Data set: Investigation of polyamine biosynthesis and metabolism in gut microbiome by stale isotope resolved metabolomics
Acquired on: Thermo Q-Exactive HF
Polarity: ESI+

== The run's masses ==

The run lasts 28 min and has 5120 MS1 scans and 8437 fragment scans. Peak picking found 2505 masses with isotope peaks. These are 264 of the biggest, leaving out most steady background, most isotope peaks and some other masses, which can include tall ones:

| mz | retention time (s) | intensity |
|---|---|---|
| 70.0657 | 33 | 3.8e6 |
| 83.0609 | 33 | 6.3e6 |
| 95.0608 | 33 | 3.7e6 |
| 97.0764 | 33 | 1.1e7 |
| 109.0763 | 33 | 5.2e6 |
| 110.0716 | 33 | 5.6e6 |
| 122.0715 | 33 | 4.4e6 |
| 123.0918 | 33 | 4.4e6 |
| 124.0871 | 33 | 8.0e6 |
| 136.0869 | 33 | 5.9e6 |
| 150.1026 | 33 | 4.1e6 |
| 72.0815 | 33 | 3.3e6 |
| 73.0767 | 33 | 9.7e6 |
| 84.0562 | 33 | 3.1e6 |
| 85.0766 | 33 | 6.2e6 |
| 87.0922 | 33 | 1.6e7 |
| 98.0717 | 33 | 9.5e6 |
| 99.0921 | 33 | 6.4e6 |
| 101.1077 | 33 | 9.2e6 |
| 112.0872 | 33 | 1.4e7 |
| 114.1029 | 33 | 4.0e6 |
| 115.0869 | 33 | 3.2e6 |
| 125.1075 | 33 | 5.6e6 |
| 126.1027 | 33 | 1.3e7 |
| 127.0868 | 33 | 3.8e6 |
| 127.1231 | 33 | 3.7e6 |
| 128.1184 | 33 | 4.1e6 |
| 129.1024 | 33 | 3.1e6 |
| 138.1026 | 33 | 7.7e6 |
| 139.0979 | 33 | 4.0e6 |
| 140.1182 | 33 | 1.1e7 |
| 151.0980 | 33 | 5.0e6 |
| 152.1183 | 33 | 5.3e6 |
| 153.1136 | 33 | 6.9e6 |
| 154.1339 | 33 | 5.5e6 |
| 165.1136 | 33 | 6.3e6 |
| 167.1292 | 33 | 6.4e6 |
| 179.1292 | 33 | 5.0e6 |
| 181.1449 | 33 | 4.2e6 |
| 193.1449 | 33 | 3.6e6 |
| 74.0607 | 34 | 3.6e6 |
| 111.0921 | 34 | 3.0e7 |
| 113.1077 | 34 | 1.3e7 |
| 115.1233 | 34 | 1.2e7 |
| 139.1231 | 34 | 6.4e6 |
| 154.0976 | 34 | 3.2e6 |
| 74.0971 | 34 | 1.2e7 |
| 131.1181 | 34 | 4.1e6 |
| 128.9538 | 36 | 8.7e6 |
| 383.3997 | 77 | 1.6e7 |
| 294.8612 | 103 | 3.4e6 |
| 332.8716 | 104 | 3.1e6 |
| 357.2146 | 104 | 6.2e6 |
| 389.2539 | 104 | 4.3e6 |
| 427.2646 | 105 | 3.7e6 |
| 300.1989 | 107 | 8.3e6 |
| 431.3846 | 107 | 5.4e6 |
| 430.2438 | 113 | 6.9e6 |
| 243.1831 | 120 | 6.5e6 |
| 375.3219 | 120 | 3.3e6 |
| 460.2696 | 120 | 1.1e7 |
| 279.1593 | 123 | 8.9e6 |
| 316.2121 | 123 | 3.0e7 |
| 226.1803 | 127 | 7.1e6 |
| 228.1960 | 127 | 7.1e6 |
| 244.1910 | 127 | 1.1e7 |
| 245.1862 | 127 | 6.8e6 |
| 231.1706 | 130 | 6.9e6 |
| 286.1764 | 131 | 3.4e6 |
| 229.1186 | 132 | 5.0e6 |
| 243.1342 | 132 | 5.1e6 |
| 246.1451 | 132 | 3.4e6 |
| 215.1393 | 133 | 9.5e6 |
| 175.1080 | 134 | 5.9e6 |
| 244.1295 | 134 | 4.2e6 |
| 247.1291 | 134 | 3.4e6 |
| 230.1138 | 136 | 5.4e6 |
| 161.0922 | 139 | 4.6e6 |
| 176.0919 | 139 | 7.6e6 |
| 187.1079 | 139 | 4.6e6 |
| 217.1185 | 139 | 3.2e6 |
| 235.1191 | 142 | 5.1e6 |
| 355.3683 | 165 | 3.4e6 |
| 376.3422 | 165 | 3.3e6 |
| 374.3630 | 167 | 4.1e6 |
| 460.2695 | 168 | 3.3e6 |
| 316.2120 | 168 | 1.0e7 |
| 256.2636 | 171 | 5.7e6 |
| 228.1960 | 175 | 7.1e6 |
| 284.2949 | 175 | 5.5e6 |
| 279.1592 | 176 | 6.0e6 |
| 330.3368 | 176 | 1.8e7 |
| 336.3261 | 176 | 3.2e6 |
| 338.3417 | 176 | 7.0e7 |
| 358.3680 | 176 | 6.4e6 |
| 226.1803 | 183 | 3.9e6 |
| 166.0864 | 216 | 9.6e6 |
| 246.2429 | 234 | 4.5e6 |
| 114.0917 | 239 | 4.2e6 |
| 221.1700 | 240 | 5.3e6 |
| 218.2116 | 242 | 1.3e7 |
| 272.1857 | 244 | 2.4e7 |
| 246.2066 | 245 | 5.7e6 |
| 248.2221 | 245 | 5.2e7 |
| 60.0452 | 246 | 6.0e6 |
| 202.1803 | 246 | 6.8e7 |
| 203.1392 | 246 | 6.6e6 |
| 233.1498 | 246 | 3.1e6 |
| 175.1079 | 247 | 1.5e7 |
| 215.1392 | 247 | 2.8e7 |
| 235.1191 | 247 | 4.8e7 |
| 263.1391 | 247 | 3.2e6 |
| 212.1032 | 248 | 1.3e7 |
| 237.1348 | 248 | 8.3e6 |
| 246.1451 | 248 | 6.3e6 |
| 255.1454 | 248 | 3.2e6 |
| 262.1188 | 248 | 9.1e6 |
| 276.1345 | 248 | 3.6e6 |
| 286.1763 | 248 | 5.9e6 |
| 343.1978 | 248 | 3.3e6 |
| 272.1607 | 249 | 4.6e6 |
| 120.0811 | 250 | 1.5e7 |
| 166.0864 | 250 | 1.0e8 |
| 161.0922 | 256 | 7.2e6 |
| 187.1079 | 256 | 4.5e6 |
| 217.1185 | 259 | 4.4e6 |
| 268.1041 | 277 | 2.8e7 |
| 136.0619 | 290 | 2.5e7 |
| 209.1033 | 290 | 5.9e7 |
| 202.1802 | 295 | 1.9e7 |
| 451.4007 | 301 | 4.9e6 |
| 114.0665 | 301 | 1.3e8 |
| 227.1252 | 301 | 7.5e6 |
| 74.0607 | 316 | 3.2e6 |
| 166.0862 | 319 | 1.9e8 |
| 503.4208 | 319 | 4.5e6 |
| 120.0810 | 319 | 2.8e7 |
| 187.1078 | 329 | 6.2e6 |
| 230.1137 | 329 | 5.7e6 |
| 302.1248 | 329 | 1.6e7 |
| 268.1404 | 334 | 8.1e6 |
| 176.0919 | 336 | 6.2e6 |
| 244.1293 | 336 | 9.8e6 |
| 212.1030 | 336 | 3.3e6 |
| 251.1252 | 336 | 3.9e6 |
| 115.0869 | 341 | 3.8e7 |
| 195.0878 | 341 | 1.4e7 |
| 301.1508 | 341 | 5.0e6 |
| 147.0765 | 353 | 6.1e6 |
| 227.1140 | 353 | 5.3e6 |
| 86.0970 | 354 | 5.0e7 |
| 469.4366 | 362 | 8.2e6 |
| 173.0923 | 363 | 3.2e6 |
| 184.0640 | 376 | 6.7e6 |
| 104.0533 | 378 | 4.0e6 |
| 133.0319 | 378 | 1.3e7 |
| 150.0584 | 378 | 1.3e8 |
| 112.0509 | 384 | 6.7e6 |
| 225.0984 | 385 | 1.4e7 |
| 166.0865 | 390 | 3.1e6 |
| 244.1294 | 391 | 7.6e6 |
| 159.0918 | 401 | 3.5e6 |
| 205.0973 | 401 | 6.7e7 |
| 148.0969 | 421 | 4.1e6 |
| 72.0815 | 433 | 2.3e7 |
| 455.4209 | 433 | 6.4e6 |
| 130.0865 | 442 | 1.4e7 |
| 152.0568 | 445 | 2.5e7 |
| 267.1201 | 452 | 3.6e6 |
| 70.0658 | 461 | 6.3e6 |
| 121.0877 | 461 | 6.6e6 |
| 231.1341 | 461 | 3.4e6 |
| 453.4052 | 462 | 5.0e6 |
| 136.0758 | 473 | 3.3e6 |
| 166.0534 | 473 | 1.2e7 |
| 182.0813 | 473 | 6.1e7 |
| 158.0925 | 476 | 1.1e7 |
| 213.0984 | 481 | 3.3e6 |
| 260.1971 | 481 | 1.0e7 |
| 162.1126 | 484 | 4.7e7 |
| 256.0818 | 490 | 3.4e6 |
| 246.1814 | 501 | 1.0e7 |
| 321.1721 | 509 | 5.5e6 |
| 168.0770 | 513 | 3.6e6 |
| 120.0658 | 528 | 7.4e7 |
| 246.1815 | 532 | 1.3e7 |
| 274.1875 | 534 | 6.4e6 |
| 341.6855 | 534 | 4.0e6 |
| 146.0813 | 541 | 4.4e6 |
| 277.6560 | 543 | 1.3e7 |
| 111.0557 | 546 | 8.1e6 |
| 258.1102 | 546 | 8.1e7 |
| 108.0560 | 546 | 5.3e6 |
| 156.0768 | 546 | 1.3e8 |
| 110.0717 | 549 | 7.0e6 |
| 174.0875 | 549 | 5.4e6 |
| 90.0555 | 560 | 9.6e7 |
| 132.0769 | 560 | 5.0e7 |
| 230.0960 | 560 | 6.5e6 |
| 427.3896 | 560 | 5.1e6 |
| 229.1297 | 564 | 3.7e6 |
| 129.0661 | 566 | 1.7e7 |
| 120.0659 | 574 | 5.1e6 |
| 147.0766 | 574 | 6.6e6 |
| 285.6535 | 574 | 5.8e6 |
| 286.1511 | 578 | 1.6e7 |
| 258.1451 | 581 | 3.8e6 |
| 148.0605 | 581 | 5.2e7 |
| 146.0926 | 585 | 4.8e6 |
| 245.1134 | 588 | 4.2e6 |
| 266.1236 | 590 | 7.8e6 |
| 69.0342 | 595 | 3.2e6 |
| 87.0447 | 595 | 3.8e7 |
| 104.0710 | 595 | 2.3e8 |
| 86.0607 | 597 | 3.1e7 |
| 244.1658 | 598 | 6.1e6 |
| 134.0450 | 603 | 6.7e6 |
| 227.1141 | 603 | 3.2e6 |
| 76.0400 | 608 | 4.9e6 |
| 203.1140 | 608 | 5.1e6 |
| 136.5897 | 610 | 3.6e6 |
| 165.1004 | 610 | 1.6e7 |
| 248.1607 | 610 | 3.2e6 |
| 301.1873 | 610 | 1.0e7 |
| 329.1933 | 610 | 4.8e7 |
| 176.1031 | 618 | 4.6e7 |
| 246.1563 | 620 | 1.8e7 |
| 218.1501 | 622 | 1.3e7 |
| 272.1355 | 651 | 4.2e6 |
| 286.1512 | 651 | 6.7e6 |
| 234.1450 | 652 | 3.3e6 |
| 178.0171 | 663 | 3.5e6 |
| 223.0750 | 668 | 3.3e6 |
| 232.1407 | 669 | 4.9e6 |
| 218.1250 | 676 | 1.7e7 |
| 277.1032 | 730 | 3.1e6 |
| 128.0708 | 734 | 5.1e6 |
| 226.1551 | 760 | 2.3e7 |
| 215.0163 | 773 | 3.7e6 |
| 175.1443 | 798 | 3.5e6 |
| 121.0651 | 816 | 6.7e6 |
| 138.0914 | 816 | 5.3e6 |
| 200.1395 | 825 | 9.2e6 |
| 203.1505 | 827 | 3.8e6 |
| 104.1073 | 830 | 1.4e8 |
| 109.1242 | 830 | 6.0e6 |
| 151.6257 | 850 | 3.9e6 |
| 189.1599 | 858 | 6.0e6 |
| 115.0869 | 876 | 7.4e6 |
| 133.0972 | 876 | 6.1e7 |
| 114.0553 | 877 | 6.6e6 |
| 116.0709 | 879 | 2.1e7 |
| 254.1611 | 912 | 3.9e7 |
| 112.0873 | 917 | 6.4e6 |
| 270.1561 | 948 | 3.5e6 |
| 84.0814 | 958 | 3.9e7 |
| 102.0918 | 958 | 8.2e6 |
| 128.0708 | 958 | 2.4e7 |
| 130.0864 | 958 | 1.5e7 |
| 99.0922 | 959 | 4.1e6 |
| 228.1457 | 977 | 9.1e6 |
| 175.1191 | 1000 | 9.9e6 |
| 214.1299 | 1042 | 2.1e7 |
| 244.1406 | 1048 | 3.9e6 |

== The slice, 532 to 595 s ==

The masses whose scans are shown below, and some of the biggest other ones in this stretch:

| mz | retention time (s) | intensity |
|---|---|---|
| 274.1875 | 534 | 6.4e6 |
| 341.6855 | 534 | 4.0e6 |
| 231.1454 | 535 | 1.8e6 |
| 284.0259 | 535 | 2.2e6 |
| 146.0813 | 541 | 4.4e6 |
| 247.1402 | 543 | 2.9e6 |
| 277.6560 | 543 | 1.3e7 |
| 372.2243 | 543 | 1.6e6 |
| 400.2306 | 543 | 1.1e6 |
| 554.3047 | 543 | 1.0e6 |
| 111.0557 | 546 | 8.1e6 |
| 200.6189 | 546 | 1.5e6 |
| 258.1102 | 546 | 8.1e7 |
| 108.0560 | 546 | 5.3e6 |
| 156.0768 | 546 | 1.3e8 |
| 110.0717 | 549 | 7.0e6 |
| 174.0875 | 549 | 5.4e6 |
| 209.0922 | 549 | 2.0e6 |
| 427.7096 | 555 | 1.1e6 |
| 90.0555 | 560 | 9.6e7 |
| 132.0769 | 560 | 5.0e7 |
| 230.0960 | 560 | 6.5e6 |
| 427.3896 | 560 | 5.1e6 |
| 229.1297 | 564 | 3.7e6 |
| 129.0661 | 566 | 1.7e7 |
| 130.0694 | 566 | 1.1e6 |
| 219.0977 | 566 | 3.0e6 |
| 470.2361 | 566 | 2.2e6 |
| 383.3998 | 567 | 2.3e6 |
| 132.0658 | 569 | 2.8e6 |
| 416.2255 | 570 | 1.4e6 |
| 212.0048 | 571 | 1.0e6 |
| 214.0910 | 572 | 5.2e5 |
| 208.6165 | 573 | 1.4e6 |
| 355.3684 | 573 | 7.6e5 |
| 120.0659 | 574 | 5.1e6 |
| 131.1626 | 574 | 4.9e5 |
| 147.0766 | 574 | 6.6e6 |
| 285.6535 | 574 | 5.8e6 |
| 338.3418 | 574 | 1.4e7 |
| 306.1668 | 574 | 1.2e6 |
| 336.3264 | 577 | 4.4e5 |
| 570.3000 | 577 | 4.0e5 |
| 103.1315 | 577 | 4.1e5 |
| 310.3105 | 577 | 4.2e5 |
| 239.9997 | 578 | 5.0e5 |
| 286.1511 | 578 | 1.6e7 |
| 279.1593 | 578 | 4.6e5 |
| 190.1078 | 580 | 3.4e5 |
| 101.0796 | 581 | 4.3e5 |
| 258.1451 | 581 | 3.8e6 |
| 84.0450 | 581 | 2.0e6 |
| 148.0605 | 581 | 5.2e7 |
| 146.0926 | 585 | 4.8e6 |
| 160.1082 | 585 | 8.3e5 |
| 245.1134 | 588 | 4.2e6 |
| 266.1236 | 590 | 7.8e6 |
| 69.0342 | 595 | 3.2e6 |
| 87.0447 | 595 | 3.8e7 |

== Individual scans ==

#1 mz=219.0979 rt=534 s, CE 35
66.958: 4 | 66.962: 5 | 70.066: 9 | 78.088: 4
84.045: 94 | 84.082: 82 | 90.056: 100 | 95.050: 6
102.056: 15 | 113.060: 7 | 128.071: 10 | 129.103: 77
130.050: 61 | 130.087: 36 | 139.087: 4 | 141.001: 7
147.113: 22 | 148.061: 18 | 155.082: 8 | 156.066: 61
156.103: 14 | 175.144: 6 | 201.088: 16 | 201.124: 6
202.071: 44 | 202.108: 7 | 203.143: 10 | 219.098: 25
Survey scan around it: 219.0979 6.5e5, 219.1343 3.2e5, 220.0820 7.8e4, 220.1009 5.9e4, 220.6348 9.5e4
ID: Likely formula C8H14N2O5 ([M+H]+, ion C8H15N2O5+). Likely class: Carboxylic acids and derivatives.
Ranked candidates for C8H14N2O5 [M+H]+: CC(NC(=O)CCC(N)C(=O)O)C(=O)O: 0.11; not listed: 0.89
Fragment ions: m/z 70.066 C4H8N+; m/z 84.045 C4H6NO+; m/z 84.082 C5H10N+; m/z 90.056 C3H8NO2+; m/z 95.050 C6H7O+; m/z 102.056 C4H8NO2+; m/z 113.060 C6H9O2+; m/z 128.071 C6H10NO2+ (C2H5NO3 lost); m/z 129.103 C6H13N2O+ (C2H2O4 lost); m/z 130.050 C5H8NO3+ (C3H7NO2 lost); m/z 130.087 C6H12NO2+ (C2H3NO3 lost); m/z 139.087 C7H11N2O+ (CH4O4 lost); m/z 147.113 C6H15N2O2+ (C2O3 lost); m/z 148.061 C5H10NO4+ (C3H5NO lost); m/z 155.082 C7H11N2O2+ (CH2O2 + H2O lost); m/z 156.066 C7H10NO3+ (CH5NO2 lost); m/z 201.088 C8H13N2O4+ (H2O lost); m/z 202.071 C8H12NO5+ (NH3 lost); m/z 219.098 C8H15N2O5+ precursor

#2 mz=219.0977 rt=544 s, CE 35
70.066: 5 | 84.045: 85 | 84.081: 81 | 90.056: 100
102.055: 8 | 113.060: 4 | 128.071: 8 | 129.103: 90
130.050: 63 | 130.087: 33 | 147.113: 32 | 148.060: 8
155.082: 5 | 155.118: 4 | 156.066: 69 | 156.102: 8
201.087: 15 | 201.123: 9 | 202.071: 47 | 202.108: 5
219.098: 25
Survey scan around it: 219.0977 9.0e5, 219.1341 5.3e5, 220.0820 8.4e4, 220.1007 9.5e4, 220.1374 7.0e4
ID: Likely formula C8H14N2O5 ([M+H]+, ion C8H15N2O5+). Likely class: Carboxylic acids and derivatives.
Ranked candidates for C8H14N2O5 [M+H]+: CC(NC(=O)CCC(N)C(=O)O)C(=O)O: 0.11; not listed: 0.89
Fragment ions: m/z 70.066 C4H8N+; m/z 84.045 C4H6NO+; m/z 84.081 C5H10N+; m/z 90.056 C3H8NO2+; m/z 102.055 C4H8NO2+; m/z 113.060 C6H9O2+; m/z 128.071 C6H10NO2+ (C2H5NO3 lost); m/z 129.103 C6H13N2O+ (C2H2O4 lost); m/z 130.050 C5H8NO3+ (C3H7NO2 lost); m/z 130.087 C6H12NO2+ (C2H3NO3 lost); m/z 147.113 C6H15N2O2+ (C2O3 lost); m/z 148.060 C5H10NO4+ (C3H5NO lost); m/z 155.082 C7H11N2O2+ (CH2O2 + H2O lost); m/z 156.066 C7H10NO3+ (CH5NO2 lost); m/z 201.087 C8H13N2O4+ (H2O lost); m/z 202.071 C8H12NO5+ (NH3 lost); m/z 219.098 C8H15N2O5+ precursor

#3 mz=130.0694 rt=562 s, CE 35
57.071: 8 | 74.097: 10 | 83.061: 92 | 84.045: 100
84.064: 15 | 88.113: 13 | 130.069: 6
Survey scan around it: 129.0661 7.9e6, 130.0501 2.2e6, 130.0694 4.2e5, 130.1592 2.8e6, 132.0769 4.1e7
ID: Ion formula C5H9N2O2+; adduct and structure open. Likely class: Carboxylic acids and derivatives. What was isolated is the M+1 isotope of that ion. The spectrum may be mixed.

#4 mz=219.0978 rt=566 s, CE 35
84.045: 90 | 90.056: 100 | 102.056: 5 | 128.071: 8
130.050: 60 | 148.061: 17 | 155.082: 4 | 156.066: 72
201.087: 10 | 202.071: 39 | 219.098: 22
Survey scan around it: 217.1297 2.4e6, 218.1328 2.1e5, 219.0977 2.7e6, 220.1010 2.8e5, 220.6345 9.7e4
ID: Likely gamma-glutamyl-beta-alanine, NC(CCC(=O)NCCC(=O)O)C(=O)O (C8H14N2O5, [M+H]+). Likely class: Carboxylic acids and derivatives.
Ranked candidates for C8H14N2O5 [M+H]+: gamma-glutamyl-beta-alanine, NC(CCC(=O)NCCC(=O)O)C(=O)O: 0.76; CC(NC(=O)CCC(N)C(=O)O)C(=O)O: 0.04; not listed: 0.20
Fragment ions: m/z 84.045 C4H6NO+; m/z 90.056 C3H8NO2+; m/z 102.056 C4H8NO2+ from *CCC(N)C(=O)O; m/z 128.071 C6H10NO2+ (C2H5NO3 lost); m/z 130.050 C5H8NO3+ (C3H7NO2 lost); m/z 148.061 C5H10NO4+ (C3H5NO lost); m/z 155.082 C7H11N2O2+ (CH2O2 + H2O lost); m/z 156.066 C7H10NO3+ (CH5NO2 lost); m/z 201.087 C8H13N2O4+ (H2O lost); m/z 202.071 C8H12NO5+ (NH3 lost); m/z 219.098 C8H15N2O5+ precursor

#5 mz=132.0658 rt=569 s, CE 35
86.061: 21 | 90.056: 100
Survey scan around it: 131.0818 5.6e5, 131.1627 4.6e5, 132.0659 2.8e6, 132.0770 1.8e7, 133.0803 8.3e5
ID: Likely N-acetylalanine, CC(=O)NC(C)C(=O)O (C5H9NO3, [M+H]+). Likely class: Carboxylic acids and derivatives. The spectrum may be mixed.
Ranked candidates for C5H9NO3 [M+H]+: N-acetylalanine, CC(=O)NC(C)C(=O)O: 0.74; not listed: 0.26
Fragment ions: m/z 86.061 C4H8NO+ (CH2O2 lost); m/z 90.056 C3H8NO2+ (C2H2O lost)

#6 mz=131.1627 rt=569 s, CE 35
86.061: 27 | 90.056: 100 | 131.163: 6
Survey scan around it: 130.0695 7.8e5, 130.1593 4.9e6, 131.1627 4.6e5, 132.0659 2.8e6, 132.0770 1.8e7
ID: Ion formula probably C8H20N+. What was isolated is the M+1 isotope of that ion. The spectrum may be mixed.

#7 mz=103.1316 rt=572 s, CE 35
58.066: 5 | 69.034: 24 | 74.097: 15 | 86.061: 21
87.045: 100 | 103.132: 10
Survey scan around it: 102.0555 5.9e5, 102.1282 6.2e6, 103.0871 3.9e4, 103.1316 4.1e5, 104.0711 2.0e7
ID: No formula scored well. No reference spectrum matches.

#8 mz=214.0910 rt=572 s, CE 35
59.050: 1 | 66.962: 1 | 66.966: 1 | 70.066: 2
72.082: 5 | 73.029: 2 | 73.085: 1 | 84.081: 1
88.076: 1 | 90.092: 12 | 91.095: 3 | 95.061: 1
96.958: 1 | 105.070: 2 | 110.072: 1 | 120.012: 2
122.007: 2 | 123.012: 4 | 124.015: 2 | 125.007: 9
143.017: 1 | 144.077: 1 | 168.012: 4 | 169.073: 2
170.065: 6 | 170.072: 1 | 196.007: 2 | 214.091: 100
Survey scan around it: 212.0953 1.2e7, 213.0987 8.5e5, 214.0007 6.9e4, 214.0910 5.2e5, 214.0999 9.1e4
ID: Fragments with one fitting formula: 105.070 C8H9+, 90.092 C4H12NO+, 88.076 C4H10NO+, 84.081 C5H10N+, 73.029 C3H5O2+, 72.082 C4H10N+, 70.066 C4H8N+, 59.050 C3H7O+. Commonly read as 70.066 (proline immonium), though other structures fit. No formula scored well. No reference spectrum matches.

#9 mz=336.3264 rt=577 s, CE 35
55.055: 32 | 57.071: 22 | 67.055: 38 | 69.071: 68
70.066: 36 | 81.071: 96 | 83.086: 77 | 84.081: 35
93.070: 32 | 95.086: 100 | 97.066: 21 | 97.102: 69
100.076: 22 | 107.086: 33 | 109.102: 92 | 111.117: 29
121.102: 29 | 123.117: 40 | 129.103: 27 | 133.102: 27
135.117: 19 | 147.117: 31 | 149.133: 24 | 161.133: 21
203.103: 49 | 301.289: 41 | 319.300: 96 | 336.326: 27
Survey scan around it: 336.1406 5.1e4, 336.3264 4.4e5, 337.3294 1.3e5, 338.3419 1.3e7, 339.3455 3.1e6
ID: A weak lead: FA 22:2 amide, C22H41NO, [M+H]+.
Fragment ions: m/z 55.055 C4H7+; m/z 57.071 C4H9+; m/z 67.055 C5H7+; m/z 69.071 C5H9+; m/z 70.066 C4H8N+; m/z 81.071 C6H9+; m/z 83.086 C6H11+; m/z 84.081 C5H10N+; m/z 93.070 C7H9+; m/z 95.086 C7H11+; m/z 97.066 C6H9O+; m/z 97.102 C7H13+; m/z 100.076 C5H10NO+; m/z 107.086 C8H11+; m/z 109.102 C8H13+; m/z 111.117 C8H15+; m/z 121.102 C9H13+; m/z 123.117 C9H15+; m/z 133.102 C10H13+; m/z 135.117 C10H15+; m/z 147.117 C11H15+; m/z 149.133 C11H17+; m/z 161.133 C12H17+; m/z 301.289 C22H37+ (H2O + NH3 lost); m/z 319.300 C22H39O+ (NH3 lost); m/z 336.326 C22H42NO+ precursor

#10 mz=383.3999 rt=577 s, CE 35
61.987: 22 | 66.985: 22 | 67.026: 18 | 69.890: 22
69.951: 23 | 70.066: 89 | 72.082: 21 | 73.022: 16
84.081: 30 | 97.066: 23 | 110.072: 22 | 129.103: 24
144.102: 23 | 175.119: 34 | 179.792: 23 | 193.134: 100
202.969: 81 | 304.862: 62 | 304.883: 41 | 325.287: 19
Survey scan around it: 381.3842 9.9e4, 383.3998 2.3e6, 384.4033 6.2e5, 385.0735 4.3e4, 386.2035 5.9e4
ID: Fragments with one fitting formula: 144.102 C7H14NO2+, 129.103 C6H13N2O+, 110.072 C5H8N3+, 97.066 C6H9O+, 84.081 C5H10N+, 70.066 C4H8N+. Commonly read as 110.072 (histidine immonium), 84.081 (lysine or pipecolate immonium), 70.066 (proline immonium), though other structures fit. No formula scored well. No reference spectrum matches.

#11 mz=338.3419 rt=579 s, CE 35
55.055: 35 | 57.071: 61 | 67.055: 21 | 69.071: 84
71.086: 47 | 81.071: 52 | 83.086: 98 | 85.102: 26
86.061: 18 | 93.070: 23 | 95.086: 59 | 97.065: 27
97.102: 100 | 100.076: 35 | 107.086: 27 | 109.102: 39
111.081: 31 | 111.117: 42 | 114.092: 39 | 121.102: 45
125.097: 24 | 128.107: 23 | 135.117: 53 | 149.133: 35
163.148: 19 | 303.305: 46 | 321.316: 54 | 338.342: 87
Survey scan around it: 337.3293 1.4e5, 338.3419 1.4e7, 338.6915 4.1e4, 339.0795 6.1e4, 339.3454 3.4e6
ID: Likely formula C22H43NO ([M+H]+, ion C22H44NO+). Likely class: Fatty Acyls.
Fragment ions: m/z 55.055 C4H7+; m/z 57.071 C4H9+; m/z 67.055 C5H7+; m/z 69.071 C5H9+; m/z 71.086 C5H11+; m/z 81.071 C6H9+; m/z 83.086 C6H11+; m/z 85.102 C6H13+; m/z 86.061 C4H8NO+; m/z 93.070 C7H9+; m/z 95.086 C7H11+; m/z 97.065 C6H9O+; m/z 97.102 C7H13+; m/z 100.076 C5H10NO+; m/z 107.086 C8H11+; m/z 109.102 C8H13+; m/z 111.081 C7H11O+; m/z 111.117 C8H15+; m/z 114.092 C6H12NO+; m/z 121.102 C9H13+; m/z 125.097 C8H13O+; m/z 128.107 C7H14NO+; m/z 135.117 C10H15+; m/z 149.133 C11H17+; m/z 163.148 C12H19+; m/z 303.305 C22H39+ (H2O + NH3 lost); m/z 321.316 C22H41O+ (NH3 lost); m/z 338.342 C22H44NO+ precursor

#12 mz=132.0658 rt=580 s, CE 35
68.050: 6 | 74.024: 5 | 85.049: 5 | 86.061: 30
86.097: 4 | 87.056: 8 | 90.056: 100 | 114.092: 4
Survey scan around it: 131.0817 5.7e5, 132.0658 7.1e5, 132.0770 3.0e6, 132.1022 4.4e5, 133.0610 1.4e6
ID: Likely N-acetylalanine, CC(=O)NC(C)C(=O)O (C5H9NO3, [M+H]+). Likely class: Carboxylic acids and derivatives. The spectrum may be mixed.
Ranked candidates for C5H9NO3 [M+H]+: N-acetylalanine, CC(=O)NC(C)C(=O)O: 0.73; not listed: 0.27
Fragment ions: m/z 68.050 C4H6N+ (CH2O2 + H2O lost); m/z 74.024 C2H4NO2+ (C3H6O lost); m/z 86.061 C4H8NO+ (CH2O2 lost); m/z 90.056 C3H8NO2+ (C2H2O lost)

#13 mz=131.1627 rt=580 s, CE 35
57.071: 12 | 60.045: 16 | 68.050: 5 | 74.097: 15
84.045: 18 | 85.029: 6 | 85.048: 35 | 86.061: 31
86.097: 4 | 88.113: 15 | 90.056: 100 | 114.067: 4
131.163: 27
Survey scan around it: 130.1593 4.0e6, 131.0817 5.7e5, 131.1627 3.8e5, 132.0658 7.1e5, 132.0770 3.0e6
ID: Ion formula probably C8H20N+. What was isolated is the M+1 isotope of that ion. The spectrum may be mixed.

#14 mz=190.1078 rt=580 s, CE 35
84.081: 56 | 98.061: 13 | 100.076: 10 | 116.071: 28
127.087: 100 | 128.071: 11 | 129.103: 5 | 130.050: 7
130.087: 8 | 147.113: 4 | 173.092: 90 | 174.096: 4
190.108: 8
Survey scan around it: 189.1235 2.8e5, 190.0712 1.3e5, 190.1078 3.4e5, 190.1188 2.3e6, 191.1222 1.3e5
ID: Ion formula probably C8H16NO4+. Some main peaks are unassigned, so the spectrum may be mixed. The spectrum may be mixed.

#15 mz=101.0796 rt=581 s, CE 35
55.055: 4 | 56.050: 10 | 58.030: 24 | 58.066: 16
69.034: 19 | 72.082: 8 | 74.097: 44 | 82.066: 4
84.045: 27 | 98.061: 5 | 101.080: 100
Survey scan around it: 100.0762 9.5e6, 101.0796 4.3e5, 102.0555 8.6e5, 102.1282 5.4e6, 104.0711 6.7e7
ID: No formula scored well. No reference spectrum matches.

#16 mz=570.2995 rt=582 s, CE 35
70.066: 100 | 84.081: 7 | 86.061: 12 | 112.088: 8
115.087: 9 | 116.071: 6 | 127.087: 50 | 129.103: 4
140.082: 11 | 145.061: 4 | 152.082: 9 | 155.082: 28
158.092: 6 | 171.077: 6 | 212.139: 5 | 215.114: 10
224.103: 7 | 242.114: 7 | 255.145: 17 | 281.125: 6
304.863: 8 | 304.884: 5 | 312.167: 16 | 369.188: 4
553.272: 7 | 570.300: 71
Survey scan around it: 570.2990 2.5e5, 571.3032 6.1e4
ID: Fragments with one fitting formula: 171.077 C7H11N2O3+, 155.082 C7H11N2O2+, 152.082 C7H10N3O+, 140.082 C6H10N3O+, 127.087 C6H11N2O+, 116.071 C5H10NO2+, 115.087 C5H11N2O+, 112.088 C5H10N3+, 86.061 C4H8NO+, 84.081 C5H10N+, 70.066 C4H8N+. Commonly read as 70.066 (proline immonium), though other structures fit. Candidate ion formulas, none certain: C22H44N5O12+, score 0.24. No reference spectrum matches.

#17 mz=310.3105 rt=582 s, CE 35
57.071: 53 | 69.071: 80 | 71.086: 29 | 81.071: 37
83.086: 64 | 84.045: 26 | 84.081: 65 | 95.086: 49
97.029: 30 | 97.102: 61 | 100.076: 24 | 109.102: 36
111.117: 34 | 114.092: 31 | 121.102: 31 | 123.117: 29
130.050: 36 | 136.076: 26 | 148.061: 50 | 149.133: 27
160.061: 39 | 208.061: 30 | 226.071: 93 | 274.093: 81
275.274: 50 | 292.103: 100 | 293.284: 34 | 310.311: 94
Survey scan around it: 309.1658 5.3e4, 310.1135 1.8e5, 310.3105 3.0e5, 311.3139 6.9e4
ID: Ion formula C20H40NO+; adduct and structure open.
Fragment ions: m/z 57.071 C4H9+; m/z 69.071 C5H9+; m/z 71.086 C5H11+; m/z 81.071 C6H9+; m/z 83.086 C6H11+; m/z 84.045 C4H6NO+; m/z 84.081 C5H10N+; m/z 95.086 C7H11+; m/z 97.102 C7H13+; m/z 100.076 C5H10NO+; m/z 109.102 C8H13+; m/z 111.117 C8H15+; m/z 114.092 C6H12NO+; m/z 121.102 C9H13+; m/z 123.117 C9H15+; m/z 149.133 C11H17+; m/z 275.274 C20H35+ (H2O + NH3 lost); m/z 293.284 C20H37O+ (NH3 lost); m/z 310.311 C20H40NO+ precursor

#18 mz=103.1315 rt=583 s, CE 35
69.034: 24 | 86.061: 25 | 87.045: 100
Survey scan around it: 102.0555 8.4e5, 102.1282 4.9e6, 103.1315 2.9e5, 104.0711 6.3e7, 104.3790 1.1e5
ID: No formula scored well. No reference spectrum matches.

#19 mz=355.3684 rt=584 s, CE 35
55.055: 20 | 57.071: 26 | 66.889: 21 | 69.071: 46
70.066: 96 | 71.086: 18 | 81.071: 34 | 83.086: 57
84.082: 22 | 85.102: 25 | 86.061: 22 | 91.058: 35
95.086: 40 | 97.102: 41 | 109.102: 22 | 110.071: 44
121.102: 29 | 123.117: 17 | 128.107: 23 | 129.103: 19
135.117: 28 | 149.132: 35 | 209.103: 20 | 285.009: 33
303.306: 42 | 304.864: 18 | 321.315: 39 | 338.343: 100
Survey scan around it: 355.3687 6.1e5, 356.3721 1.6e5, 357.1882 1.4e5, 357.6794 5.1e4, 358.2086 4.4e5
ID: A weak lead: FA 22:1 amide, C22H43NO, [M+NH4]+.
Fragment ions: m/z 55.055 C4H7+; m/z 57.071 C4H9+; m/z 69.071 C5H9+; m/z 70.066 C4H8N+; m/z 71.086 C5H11+; m/z 81.071 C6H9+; m/z 83.086 C6H11+; m/z 84.082 C5H10N+; m/z 85.102 C6H13+; m/z 86.061 C4H8NO+; m/z 95.086 C7H11+; m/z 97.102 C7H13+; m/z 109.102 C8H13+; m/z 121.102 C9H13+; m/z 123.117 C9H15+; m/z 128.107 C7H14NO+; m/z 129.103 C6H13N2O+; m/z 135.117 C10H15+; m/z 149.132 C11H17+; m/z 338.343 C22H44NO+ (NH3 lost)

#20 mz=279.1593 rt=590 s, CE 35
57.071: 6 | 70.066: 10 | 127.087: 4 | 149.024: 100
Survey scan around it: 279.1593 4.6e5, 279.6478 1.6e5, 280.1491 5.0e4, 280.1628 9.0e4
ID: Likely formula C16H22O4 ([M+H]+, ion C16H23O4+). Likely class: Benzene and substituted derivatives.
Fragment ions: m/z 57.071 C4H9+; m/z 149.024 C8H5O3+

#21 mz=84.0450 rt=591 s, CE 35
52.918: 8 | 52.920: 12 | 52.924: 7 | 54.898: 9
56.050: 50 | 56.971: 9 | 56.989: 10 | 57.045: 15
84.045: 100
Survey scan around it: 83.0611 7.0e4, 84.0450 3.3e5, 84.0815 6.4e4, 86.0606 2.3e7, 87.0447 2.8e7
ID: Neutral losses: CO to 56.050. No formula scored well. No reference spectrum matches.

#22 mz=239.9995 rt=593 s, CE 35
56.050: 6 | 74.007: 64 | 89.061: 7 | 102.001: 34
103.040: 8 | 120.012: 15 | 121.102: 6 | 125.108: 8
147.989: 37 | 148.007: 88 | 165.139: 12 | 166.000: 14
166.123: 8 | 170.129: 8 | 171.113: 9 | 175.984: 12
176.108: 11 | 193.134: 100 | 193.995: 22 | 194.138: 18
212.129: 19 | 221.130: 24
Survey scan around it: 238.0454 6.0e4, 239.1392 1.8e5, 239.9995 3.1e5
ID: Ion formula probably C6H10NO5S2+.
Fragment ions: m/z 56.050 C3H6N+; m/z 74.007 C2H4NS+; m/z 89.061 C4H9O2+; m/z 102.001 C3H4NOS+; m/z 103.040 C4H7O3+; m/z 120.012 C3H6NO2S+; m/z 147.989 C4H6NOS2+ (C2H4O4 lost); m/z 148.007 C4H6NO3S+ (C2H4O2S lost); m/z 166.000 C4H8NO2S2+ (C2H2O3 lost); m/z 175.984 C5H6NO2S2+ (CH2O2 + H2O lost); m/z 193.995 C5H8NO3S2+ (CH2O2 lost)

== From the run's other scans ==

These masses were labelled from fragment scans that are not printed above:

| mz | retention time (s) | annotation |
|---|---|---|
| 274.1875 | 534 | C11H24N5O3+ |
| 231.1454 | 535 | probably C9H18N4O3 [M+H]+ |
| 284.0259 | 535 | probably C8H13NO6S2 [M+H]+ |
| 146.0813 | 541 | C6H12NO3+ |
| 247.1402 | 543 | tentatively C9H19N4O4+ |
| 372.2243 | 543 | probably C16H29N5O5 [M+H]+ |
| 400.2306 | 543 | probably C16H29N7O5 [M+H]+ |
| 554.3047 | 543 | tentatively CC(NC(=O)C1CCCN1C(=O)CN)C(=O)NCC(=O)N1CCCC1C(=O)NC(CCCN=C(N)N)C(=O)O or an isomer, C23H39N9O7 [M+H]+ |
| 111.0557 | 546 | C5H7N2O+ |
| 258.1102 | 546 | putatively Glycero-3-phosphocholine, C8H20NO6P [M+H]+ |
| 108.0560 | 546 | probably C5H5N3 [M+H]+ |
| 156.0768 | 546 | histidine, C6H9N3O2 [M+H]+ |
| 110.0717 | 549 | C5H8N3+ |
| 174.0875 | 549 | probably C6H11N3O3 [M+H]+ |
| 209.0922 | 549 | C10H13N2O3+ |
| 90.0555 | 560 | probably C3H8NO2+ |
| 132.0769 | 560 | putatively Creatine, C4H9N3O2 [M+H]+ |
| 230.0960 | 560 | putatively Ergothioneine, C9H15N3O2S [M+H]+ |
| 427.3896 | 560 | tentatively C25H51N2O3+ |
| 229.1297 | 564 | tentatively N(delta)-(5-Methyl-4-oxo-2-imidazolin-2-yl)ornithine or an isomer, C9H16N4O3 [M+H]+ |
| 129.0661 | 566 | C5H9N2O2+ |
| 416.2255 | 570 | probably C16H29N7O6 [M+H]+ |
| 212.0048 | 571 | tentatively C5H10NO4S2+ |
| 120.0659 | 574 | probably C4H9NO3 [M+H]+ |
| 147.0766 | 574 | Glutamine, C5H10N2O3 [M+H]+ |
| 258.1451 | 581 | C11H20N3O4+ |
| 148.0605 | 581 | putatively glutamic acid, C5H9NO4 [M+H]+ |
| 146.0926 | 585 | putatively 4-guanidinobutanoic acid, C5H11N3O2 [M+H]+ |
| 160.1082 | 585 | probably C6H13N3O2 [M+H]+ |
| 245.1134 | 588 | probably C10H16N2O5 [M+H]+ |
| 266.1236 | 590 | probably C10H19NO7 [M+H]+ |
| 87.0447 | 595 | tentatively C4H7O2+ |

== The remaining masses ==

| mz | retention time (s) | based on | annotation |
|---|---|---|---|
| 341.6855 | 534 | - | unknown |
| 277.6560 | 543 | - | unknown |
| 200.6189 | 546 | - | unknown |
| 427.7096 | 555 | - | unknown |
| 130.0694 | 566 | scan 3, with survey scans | probably an isotope peak of 129.0661 |
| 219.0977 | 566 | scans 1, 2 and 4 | likely gamma-glutamyl-beta-alanine, C8H14N2O5 [M+H]+ |
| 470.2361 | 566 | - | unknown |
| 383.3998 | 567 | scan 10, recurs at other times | unknown (perhaps background, or a peak's tail) |
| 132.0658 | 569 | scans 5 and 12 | likely N-acetylalanine, C5H9NO3 [M+H]+ (the spectrum may be mixed) |
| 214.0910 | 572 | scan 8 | unknown |
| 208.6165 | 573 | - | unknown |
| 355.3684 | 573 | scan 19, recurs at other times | tentatively FA 22:1 amide, C22H43NO [M+NH4]+, usually a lab contaminant (perhaps background, or a peak's tail) |
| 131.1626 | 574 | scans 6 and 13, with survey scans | probably an isotope peak of 130.1593 |
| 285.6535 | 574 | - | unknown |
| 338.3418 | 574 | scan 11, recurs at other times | probably C22H43NO [M+H]+ (perhaps background, or a peak's tail) |
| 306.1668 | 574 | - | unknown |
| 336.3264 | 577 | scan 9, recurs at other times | tentatively FA 22:2 amide, C22H41NO [M+H]+, usually a lab contaminant (perhaps background, or a peak's tail) |
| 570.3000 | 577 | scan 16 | unknown |
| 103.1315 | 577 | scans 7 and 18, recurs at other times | unknown (perhaps background, or a peak's tail) |
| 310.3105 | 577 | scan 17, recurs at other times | C20H40NO+ (perhaps background, or a peak's tail) |
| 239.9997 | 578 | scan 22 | tentatively C6H10NO5S2+ |
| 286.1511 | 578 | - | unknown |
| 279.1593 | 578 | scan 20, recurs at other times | probably C16H22O4 [M+H]+ (perhaps background, or a peak's tail) |
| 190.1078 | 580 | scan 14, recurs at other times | tentatively C8H16NO4+ (the spectrum may be mixed) (perhaps background, or a peak's tail) |
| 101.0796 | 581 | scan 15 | unknown |
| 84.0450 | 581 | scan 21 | unknown |
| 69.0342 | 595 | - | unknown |